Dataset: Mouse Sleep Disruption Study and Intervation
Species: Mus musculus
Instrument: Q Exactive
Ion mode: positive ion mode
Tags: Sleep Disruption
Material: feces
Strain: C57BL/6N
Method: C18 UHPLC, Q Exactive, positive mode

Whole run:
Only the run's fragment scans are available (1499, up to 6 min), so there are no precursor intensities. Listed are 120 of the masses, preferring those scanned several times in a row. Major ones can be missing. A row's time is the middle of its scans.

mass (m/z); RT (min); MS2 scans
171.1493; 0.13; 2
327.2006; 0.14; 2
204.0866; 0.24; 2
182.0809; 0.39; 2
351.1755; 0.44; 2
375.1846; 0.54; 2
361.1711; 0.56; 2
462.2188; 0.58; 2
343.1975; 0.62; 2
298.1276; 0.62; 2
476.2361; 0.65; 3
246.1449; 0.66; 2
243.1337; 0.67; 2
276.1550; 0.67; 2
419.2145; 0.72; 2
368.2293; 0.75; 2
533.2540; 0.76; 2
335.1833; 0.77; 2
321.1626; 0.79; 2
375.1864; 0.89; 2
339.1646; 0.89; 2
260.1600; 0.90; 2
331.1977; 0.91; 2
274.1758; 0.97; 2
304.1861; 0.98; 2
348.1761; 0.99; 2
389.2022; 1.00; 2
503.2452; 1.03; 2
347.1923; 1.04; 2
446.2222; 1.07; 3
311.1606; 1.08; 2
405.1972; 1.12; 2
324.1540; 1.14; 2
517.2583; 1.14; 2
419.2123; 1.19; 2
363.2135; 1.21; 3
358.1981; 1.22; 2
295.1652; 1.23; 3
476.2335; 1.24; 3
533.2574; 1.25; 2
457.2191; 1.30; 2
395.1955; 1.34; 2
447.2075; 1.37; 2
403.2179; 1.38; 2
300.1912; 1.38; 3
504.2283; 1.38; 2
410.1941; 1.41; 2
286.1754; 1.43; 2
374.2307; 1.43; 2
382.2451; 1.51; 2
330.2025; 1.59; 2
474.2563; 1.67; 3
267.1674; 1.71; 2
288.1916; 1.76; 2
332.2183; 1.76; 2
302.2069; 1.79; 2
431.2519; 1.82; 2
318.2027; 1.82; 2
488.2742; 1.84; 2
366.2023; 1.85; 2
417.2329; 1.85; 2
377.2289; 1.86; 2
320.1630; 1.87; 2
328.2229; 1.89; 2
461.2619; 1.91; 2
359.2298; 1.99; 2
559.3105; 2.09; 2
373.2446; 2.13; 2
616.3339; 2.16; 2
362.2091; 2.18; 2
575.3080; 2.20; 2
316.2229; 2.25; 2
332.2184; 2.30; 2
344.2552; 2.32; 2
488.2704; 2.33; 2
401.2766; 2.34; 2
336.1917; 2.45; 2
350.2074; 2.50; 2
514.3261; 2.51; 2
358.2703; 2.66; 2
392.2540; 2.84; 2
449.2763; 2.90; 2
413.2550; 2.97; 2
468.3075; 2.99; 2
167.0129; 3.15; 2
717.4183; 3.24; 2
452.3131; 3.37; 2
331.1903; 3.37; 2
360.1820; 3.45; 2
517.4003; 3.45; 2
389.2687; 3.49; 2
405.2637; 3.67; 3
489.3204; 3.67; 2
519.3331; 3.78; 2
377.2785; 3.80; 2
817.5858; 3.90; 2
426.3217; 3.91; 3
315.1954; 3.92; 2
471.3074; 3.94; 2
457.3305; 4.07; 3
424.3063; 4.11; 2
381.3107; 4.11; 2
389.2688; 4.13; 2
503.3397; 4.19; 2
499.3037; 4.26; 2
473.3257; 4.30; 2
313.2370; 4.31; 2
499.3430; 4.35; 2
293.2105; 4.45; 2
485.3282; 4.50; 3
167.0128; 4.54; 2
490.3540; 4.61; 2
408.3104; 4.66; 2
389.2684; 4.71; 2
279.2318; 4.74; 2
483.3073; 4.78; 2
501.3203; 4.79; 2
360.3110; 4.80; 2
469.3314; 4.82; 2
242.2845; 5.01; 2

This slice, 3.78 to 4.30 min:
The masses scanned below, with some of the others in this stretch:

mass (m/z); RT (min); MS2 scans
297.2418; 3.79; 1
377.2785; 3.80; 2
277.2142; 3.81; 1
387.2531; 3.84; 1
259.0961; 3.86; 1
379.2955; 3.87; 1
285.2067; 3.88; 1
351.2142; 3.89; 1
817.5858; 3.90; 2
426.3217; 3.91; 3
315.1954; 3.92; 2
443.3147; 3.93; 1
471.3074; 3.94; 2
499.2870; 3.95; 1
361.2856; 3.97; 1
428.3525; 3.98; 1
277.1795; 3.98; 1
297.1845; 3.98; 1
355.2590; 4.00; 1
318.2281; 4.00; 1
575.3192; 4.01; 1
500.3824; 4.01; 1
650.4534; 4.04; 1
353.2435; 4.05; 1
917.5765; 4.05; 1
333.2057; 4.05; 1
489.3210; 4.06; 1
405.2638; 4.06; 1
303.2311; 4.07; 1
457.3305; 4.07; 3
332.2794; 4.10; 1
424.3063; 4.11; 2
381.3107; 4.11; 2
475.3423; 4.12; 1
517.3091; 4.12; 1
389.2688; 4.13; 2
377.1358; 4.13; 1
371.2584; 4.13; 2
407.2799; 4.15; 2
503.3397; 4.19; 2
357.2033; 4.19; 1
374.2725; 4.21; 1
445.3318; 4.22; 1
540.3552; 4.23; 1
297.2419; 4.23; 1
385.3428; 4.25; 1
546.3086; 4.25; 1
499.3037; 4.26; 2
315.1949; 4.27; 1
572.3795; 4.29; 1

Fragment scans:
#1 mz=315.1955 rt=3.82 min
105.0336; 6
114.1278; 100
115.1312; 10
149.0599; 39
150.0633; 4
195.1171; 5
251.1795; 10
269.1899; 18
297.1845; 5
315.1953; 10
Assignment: Composition C20H27O3+; not identified further. Some main peaks are unassigned, so the spectrum may be mixed.

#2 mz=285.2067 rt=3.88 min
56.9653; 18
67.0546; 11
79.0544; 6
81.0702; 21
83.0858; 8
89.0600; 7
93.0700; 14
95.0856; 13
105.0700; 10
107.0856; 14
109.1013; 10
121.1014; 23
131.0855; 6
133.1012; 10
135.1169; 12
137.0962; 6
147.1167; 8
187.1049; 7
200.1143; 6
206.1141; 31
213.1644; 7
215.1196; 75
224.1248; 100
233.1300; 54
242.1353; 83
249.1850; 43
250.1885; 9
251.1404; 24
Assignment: Ion formula probably C16H29O4+. Some main peaks are unassigned, so the spectrum may be mixed.

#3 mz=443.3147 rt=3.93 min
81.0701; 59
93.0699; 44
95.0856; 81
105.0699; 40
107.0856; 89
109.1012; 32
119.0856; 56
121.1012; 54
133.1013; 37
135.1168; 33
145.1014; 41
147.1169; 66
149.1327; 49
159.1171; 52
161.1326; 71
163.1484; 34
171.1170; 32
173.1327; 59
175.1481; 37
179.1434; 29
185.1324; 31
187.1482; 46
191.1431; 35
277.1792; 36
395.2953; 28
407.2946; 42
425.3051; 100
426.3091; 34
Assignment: Composition C28H43O4+; not identified further.
Peak assignments:
  81.0701 C6H9+
  93.0699 C7H9+
  95.0856 C7H11+
  105.0699 C8H9+
  107.0856 C8H11+
  109.1012 C8H13+
  119.0856 C9H11+
  121.1012 C9H13+
  133.1013 C10H13+
  135.1168 C10H15+
  145.1014 C11H13+
  147.1169 C11H15+
  149.1327 C11H17+
  159.1171 C12H15+
  161.1326 C12H17+
  163.1484 C12H19+
  171.1170 C13H15+
  173.1327 C13H17+
  175.1481 C13H19+
  179.1434 C12H19O+
  185.1324 C14H17+
  187.1482 C14H19+
  191.1431 C13H19O+
  277.1792 C17H25O3+
  395.2953 C27H39O2+ (loss of CH4O2)
  407.2946 C28H39O2+ (loss of 2 H2O)
  425.3051 C28H41O3+ (loss of H2O)

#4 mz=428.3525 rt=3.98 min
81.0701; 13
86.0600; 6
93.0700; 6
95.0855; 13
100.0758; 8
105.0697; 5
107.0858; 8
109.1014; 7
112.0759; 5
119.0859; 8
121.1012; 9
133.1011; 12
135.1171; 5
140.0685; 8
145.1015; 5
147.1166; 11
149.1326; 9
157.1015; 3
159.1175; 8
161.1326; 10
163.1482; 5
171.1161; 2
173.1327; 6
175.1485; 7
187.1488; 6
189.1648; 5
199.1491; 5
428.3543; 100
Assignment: Composition C28H46NO2+; not identified further.
Peak assignments:
  81.0701 C6H9+
  86.0600 C4H8NO+
  93.0700 C7H9+
  95.0855 C7H11+
  100.0758 C5H10NO+
  105.0697 C8H9+
  107.0858 C8H11+
  109.1014 C8H13+
  112.0759 C6H10NO+
  119.0859 C9H11+
  121.1012 C9H13+
  133.1011 C10H13+
  135.1171 C10H15+
  145.1015 C11H13+
  147.1166 C11H15+
  149.1326 C11H17+
  157.1015 C12H13+
  159.1175 C12H15+
  161.1326 C12H17+
  163.1482 C12H19+
  171.1161 C13H15+
  173.1327 C13H17+
  175.1485 C13H19+
  187.1488 C14H19+
  189.1648 C14H21+
  199.1491 C15H19+
  428.3543 C28H46NO2+ (precursor)

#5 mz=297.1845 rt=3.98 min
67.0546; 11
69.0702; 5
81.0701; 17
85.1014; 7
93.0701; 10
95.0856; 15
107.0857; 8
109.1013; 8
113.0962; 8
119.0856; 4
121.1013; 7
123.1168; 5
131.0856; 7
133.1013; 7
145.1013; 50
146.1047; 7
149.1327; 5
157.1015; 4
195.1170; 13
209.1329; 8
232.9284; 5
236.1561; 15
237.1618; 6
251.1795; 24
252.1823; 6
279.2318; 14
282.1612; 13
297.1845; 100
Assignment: Composition C20H25O2+; not identified further.
Peak assignments:
  67.0546 C5H7+
  69.0702 C5H9+
  81.0701 C6H9+
  85.1014 C6H13+
  93.0701 C7H9+
  95.0856 C7H11+
  107.0857 C8H11+
  109.1013 C8H13+
  113.0962 C7H13O+
  119.0856 C9H11+
  121.1013 C9H13+
  123.1168 C9H15+
  131.0856 C10H11+
  133.1013 C10H13+
  145.1013 C11H13+
  149.1327 C11H17+
  157.1015 C12H13+
  195.1170 C15H15+
  209.1329 C16H17+ (loss of C4H8O2)
  236.1561 C18H20+•
  251.1795 C19H23+ (loss of CH2O2)
  282.1612 C19H22O2+•
  297.1845 C20H25O2+ (precursor)

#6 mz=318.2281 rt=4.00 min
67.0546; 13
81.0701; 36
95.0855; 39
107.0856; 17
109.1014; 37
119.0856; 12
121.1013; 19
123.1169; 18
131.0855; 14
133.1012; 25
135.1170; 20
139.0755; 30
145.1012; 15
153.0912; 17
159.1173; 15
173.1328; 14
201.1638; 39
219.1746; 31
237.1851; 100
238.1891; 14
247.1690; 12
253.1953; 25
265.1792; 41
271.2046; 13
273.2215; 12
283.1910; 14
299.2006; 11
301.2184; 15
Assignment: C16H32NO5+; most likely C16H28O5 as [M+NH4]+. No structure assigned.
Peak assignments:
  67.0546 C5H7+
  81.0701 C6H9+
  95.0855 C7H11+
  107.0856 C8H11+
  109.1014 C8H13+
  119.0856 C9H11+
  121.1013 C9H13+
  123.1169 C9H15+
  131.0855 C10H11+
  133.1012 C10H13+
  135.1170 C10H15+
  139.0755 C8H11O2+
  145.1012 C11H13+
  153.0912 C9H13O2+
  159.1173 C12H15+
  173.1328 C13H17+
  201.1638 C15H21+
  219.1746 C15H23O+
  237.1851 C15H25O2+
  247.1690 C16H23O2+
  265.1792 C16H25O3+ (loss of 2 H2O + NH3)
  283.1910 C16H27O4+ (loss of H2O + NH3)

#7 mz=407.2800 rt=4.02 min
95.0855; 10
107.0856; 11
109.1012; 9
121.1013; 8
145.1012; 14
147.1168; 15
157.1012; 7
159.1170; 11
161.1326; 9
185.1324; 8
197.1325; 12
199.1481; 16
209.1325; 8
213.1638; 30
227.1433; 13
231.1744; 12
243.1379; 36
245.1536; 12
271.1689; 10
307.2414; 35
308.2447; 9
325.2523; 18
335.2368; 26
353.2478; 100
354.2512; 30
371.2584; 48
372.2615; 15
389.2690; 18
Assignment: [M+H]+, C24H38O5, CC(CCC(=O)O)C1CCC2C3C(O)CC4CC(O)CCC4(C)C3CC(=O)C12C, 3-alpha-7-beta-12-keto [level 2]. Compound class: Lipids and lipid-like molecules > Steroids and steroid derivatives.
Peak assignments:
  107.0856 C8H11+
  121.1013 C9H13+
  145.1012 C11H13+
  147.1168 C11H15+
  157.1012 C12H13+
  159.1170 C12H15+
  161.1326 C12H17+
  185.1324 C14H17+
  197.1325 C15H17+
  199.1481 C15H19+
  209.1325 C16H17+
  213.1638 C16H21+
  231.1744 C16H23O+
  245.1536 C16H21O2+
  307.2414 C23H31+
  325.2523 C23H33O+
  335.2368 C24H31O+
  353.2478 C24H33O2+ (loss of 3 H2O)
  371.2584 C24H35O3+ (loss of 2 H2O)
  389.2690 C24H37O4+ (loss of H2O)

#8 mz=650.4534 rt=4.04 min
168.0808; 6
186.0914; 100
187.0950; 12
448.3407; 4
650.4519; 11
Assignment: Formula candidates: C39H60N3O5+ 0.12.

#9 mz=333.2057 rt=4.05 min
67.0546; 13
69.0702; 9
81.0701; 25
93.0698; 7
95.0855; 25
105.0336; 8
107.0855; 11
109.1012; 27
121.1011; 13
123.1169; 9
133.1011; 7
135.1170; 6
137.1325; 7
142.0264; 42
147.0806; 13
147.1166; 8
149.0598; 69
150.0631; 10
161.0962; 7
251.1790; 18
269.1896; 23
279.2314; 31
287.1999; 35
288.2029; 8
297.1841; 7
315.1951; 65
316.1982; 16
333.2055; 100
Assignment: Composition C20H29O4+; not identified further.
Peak assignments:
  67.0546 C5H7+
  69.0702 C5H9+
  81.0701 C6H9+
  93.0698 C7H9+
  95.0855 C7H11+
  105.0336 C7H5O+
  107.0855 C8H11+
  109.1012 C8H13+
  121.1011 C9H13+
  123.1169 C9H15+
  133.1011 C10H13+
  135.1170 C10H15+
  137.1325 C10H17+
  142.0264 C6H6O4+•
  147.0806 C10H11O+
  147.1166 C11H15+
  149.0598 C9H9O2+
  161.0962 C11H13O+
  251.1790 C19H23+
  269.1896 C19H25O+ (loss of CH2O2 + H2O)
  287.1999 C19H27O2+ (loss of CH2O2)
  297.1841 C20H25O2+ (loss of 2 H2O)
  315.1951 C20H27O3+ (loss of H2O)
  333.2055 C20H29O4+ (precursor)

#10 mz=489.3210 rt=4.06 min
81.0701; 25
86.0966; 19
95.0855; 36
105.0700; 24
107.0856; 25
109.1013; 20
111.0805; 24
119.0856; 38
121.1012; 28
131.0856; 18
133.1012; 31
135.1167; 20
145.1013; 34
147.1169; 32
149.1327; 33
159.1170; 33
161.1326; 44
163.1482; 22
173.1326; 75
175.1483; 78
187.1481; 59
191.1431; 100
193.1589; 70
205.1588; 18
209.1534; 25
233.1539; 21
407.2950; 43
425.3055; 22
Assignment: Losses from the precursor: CH2O2 + H2O to 425.3055. Low-mass fragments fit 173.1326 C13H17+, 163.1482 C12H19+, 161.1326 C12H17+, 159.1170 C12H15+, 149.1327 C11H17+, 147.1169 C11H15+, 145.1013 C11H13+, 135.1167 C10H15+, 133.1012 C10H13+, 131.0856 C10H11+, 121.1012 C9H13+, 119.0856 C9H11+, 109.1013 C8H13+, 107.0856 C8H11+, 105.0700 C8H9+, 95.0855 C7H11+, 86.0966 C5H12N+, 81.0701 C6H9+. Often a marker: 86.0966 (leucine or isoleucine immonium); isomers are possible.

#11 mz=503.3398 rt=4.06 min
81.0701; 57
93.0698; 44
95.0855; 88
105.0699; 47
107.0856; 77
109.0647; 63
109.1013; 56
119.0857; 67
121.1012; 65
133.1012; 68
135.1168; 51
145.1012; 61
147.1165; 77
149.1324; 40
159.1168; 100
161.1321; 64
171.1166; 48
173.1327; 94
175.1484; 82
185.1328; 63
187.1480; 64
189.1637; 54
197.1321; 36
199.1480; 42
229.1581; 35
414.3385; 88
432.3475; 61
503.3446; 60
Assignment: Low-mass fragments fit 173.1327 C13H17+, 171.1166 C13H15+, 161.1321 C12H17+, 159.1168 C12H15+, 149.1324 C11H17+, 147.1165 C11H15+, 145.1012 C11H13+, 135.1168 C10H15+, 133.1012 C10H13+, 121.1012 C9H13+, 119.0857 C9H11+, 109.1013 C8H13+, 107.0856 C8H11+, 105.0699 C8H9+, 95.0855 C7H11+, 93.0698 C7H9+, 81.0701 C6H9+. Formula candidates: C29H48N2O3P+ 0.09.

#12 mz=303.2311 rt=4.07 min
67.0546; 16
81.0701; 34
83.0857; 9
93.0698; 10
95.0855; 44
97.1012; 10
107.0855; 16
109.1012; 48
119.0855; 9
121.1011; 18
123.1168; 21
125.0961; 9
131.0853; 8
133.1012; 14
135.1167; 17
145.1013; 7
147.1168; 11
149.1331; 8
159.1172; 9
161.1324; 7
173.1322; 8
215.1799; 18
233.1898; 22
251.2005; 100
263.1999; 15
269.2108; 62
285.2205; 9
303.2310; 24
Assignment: Composition C20H31O2+; not identified further.
Peak assignments:
  67.0546 C5H7+
  81.0701 C6H9+
  83.0857 C6H11+
  93.0698 C7H9+
  95.0855 C7H11+
  97.1012 C7H13+
  107.0855 C8H11+
  109.1012 C8H13+
  119.0855 C9H11+
  121.1011 C9H13+
  123.1168 C9H15+
  125.0961 C8H13O+
  131.0853 C10H11+
  133.1012 C10H13+
  135.1167 C10H15+
  145.1013 C11H13+
  147.1168 C11H15+
  149.1331 C11H17+
  159.1172 C12H15+
  161.1324 C12H17+
  173.1322 C13H17+
  215.1799 C16H23+ (loss of C4H8O2)
  233.1898 C16H25O+ (loss of C4H6O)
  251.2005 C16H27O2+ (loss of C4H4)
  263.1999 C17H27O2+ (loss of C3H4)
  285.2205 C20H29O+ (loss of H2O)
  303.2310 C20H31O2+ (precursor)

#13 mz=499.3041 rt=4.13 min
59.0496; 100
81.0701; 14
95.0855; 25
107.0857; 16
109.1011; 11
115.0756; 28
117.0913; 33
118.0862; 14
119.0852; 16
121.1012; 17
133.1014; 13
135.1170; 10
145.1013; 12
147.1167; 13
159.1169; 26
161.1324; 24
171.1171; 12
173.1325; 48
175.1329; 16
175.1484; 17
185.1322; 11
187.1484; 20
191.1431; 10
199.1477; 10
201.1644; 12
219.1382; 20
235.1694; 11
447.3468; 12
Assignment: Ion formula probably C30H43O6+. This scan alone may not settle the call.
Peak assignments:
  59.0496 C3H7O+
  81.0701 C6H9+
  95.0855 C7H11+
  107.0857 C8H11+
  109.1011 C8H13+
  115.0756 C6H11O2+
  117.0913 C6H13O2+
  119.0852 C9H11+
  121.1012 C9H13+
  133.1014 C10H13+
  135.1170 C10H15+
  145.1013 C11H13+
  147.1167 C11H15+
  159.1169 C12H15+
  161.1324 C12H17+
  171.1171 C13H15+
  173.1325 C13H17+
  175.1329 C9H19O3+
  175.1484 C13H19+
  185.1322 C14H17+
  187.1484 C14H19+
  191.1431 C13H19O+
  199.1477 C15H19+
  201.1644 C15H21+
  219.1382 C14H19O2+
  235.1694 C15H23O2+

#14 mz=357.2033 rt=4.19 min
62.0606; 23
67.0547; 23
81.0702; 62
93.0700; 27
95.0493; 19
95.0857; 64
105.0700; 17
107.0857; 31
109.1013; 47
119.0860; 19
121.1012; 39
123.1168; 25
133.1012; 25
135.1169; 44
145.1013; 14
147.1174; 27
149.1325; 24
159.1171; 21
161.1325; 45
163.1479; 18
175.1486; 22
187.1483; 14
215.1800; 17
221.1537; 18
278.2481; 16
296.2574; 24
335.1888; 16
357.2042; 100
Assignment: C20H30NaO4+; most likely C20H30O4 as [M+Na]+. No structure assigned.
Peak assignments:
  67.0547 C5H7+
  81.0702 C6H9+
  93.0700 C7H9+
  95.0493 C6H7O+
  95.0857 C7H11+
  105.0700 C8H9+
  107.0857 C8H11+
  109.1013 C8H13+
  119.0860 C9H11+
  121.1012 C9H13+
  123.1168 C9H15+
  133.1012 C10H13+
  135.1169 C10H15+
  145.1013 C11H13+
  147.1174 C11H15+
  149.1325 C11H17+
  159.1171 C12H15+
  161.1325 C12H17+
  163.1479 C12H19+
  175.1486 C13H19+
  187.1483 C14H19+
  215.1800 C16H23+
  221.1537 C14H21O2+
  357.2042 C20H30NaO4+ (precursor)

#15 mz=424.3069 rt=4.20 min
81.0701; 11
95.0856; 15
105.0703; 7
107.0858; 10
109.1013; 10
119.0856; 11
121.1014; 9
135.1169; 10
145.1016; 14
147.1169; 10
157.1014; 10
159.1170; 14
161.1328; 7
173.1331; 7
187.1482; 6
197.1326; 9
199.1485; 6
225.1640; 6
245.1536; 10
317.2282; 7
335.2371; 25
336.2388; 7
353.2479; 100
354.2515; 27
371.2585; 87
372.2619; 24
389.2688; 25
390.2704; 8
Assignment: Comes out with scan 7, and the two masses fit one molecule, C24H38O5, as [M+H]+ there and [M+NH4]+ here. Going by this scan only: [M+NH4]+ of C24H38O5; probably CC(CCC(=O)O)C1CCC2C3C(=O)C(O)C4CC(O)CCC4(C)C3CCC12C or a near isomer. Likely class: Steroids and steroid derivatives.
Peak assignments:
  81.0701 C6H9+
  95.0856 C7H11+
  105.0703 C8H9+
  107.0858 C8H11+
  109.1013 C8H13+
  119.0856 C9H11+
  121.1014 C9H13+
  135.1169 C10H15+
  145.1016 C11H13+
  147.1169 C11H15+
  157.1014 C12H13+
  159.1170 C12H15+
  161.1328 C12H17+
  173.1331 C13H17+
  187.1482 C14H19+
  197.1326 C15H17+
  199.1485 C15H19+
  225.1640 C17H21+
  335.2371 C24H31O+
  353.2479 C24H33O2+
  371.2585 C24H35O3+ (loss of 2 H2O + NH3)
  389.2688 C24H37O4+ (loss of H2O + NH3)
Ranked candidates for C24H38O5 [M+NH4]+:
  CC(CCC(=O)O)C1CCC2C3C(=O)C(O)C4CC(O)CCC4(C)C3CCC12C, p=14%
  none of these, p=86%

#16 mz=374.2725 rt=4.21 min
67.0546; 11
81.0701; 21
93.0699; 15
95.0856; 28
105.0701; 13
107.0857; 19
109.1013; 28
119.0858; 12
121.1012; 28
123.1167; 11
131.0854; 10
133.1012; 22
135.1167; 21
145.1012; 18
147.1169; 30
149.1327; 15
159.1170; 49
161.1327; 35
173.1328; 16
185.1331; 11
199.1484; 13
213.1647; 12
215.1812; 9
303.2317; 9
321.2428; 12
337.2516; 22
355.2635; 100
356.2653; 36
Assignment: Low-mass fragments fit 173.1328 C13H17+, 161.1327 C12H17+, 159.1170 C12H15+, 149.1327 C11H17+, 147.1169 C11H15+, 145.1012 C11H13+, 135.1167 C10H15+, 133.1012 C10H13+, 131.0854 C10H11+, 123.1167 C9H15+, 121.1012 C9H13+, 119.0858 C9H11+, 109.1013 C8H13+, 107.0857 C8H11+, 105.0701 C8H9+, 95.0856 C7H11+, 93.0699 C7H9+, 81.0701 C6H9+, 67.0546 C5H7+.

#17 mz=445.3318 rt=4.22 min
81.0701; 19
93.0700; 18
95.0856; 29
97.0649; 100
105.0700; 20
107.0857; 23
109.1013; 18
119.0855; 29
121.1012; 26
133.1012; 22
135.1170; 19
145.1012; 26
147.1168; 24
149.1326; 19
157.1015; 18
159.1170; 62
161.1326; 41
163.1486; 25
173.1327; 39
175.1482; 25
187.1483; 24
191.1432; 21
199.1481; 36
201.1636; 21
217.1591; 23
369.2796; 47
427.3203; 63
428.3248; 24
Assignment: C28H45O4+; most likely C28H44O4 as [M+H]+. No structure assigned.
Peak assignments:
  81.0701 C6H9+
  93.0700 C7H9+
  95.0856 C7H11+
  97.0649 C6H9O+
  105.0700 C8H9+
  107.0857 C8H11+
  109.1013 C8H13+
  119.0855 C9H11+
  121.1012 C9H13+
  133.1012 C10H13+
  135.1170 C10H15+
  145.1012 C11H13+
  147.1168 C11H15+
  149.1326 C11H17+
  157.1015 C12H13+
  159.1170 C12H15+
  161.1326 C12H17+
  163.1486 C12H19+
  173.1327 C13H17+
  175.1482 C13H19+
  187.1483 C14H19+
  191.1432 C13H19O+
  199.1481 C15H19+
  201.1636 C15H21+
  217.1591 C15H21O+
  369.2796 C25H37O2+ (loss of C3H8O2)
  427.3203 C28H43O3+ (loss of H2O)

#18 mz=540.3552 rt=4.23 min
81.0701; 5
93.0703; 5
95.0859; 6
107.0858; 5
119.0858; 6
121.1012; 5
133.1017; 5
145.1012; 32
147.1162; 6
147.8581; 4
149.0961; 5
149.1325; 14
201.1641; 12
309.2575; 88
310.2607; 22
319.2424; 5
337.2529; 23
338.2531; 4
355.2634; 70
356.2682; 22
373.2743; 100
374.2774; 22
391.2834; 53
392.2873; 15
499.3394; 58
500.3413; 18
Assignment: Low-mass fragments fit 149.1325 C11H17+, 147.1162 C11H15+, 145.1012 C11H13+, 119.0858 C9H11+, 107.0858 C8H11+, 95.0859 C7H11+, 81.0701 C6H9+.

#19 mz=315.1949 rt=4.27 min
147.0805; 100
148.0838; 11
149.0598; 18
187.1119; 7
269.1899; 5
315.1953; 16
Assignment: Composition C20H27O3+; not identified further.
Peak assignments:
  147.0805 C10H11O+
  149.0598 C9H9O2+
  187.1119 C13H15O+
  269.1899 C19H25O+ (loss of CH2O2)
  315.1953 C20H27O3+ (precursor)

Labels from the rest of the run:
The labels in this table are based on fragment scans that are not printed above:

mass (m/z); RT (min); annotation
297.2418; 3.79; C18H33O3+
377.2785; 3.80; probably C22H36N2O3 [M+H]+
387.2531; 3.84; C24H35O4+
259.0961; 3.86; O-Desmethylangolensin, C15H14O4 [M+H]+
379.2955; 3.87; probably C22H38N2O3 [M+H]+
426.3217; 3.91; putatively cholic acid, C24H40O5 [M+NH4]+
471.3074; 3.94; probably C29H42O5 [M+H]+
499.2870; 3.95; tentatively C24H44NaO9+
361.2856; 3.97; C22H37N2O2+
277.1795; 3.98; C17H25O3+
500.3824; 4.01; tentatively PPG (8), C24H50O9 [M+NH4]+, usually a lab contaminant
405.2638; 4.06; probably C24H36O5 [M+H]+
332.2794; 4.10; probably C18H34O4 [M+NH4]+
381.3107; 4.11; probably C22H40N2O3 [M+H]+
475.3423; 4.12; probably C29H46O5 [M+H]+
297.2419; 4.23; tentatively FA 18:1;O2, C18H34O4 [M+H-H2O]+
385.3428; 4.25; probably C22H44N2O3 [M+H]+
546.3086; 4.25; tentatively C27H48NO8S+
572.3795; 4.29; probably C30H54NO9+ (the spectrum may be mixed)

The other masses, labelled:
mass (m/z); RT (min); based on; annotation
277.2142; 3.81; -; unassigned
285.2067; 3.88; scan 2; tentatively C16H29O4+ (the spectrum may be mixed)
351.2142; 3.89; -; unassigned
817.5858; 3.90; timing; probably [2M+H]+ of the molecule that gives 426.3217 (putatively cholic acid)
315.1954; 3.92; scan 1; probably C20H27O3+ (the spectrum may be mixed)
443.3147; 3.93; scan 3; C28H43O4+
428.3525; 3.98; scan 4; C28H46NO2+
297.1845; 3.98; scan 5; C20H25O2+
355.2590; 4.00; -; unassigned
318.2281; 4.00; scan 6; probably C16H28O5 [M+NH4]+
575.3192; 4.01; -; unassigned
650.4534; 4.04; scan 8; unassigned
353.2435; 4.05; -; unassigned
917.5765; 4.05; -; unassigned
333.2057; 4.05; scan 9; C20H29O4+
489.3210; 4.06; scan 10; unassigned
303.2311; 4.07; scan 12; C20H31O2+
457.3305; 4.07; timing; probably [M+H-H2O]+ of the molecule that gives 475.3423 (C29H46O5)
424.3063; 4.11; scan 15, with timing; likely CC(CCC(=O)O)C1CCC2C3C(=O)C(O)C4CC(O)CCC4(C)C3CCC12C or an isomer, C24H38O5 [M+NH4]+, though it may just be [M+NH4]+ of the molecule that gives 407.2799 (putatively 3-alpha-7-beta-12-keto)
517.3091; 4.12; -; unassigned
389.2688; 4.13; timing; probably [M+H-H2O]+ of the molecule that gives 407.2799 (putatively 3-alpha-7-beta-12-keto)
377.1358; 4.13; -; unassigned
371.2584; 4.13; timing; probably [M+H-2H2O]+ of the molecule that gives 407.2799 (putatively 3-alpha-7-beta-12-keto)
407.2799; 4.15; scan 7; putatively 3-alpha-7-beta-12-keto, C24H38O5 [M+H]+
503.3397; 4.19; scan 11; unassigned
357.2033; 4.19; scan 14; probably C20H30O4 [M+Na]+
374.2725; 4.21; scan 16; unassigned
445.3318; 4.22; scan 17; probably C28H44O4 [M+H]+
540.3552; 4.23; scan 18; unassigned
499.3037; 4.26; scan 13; tentatively C30H43O6+
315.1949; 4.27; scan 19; C20H27O3+

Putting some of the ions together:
- At 3.91 min, 2 masses probably come from one molecule, putatively cholic acid (C24H40O5): 426.3217 [M+NH4]+ and 817.5858 [2M+H]+.
- At 4.12 min, 2 masses probably come from one molecule, C29H46O5: 475.3423 [M+H]+ and 457.3305 [M+H-H2O]+.
- At 4.15 min, 3 masses probably come from one molecule, putatively 3-alpha-7-beta-12-keto (C24H38O5): 407.2799 [M+H]+, 389.2688 [M+H-H2O]+ and 371.2584 [M+H-2H2O]+.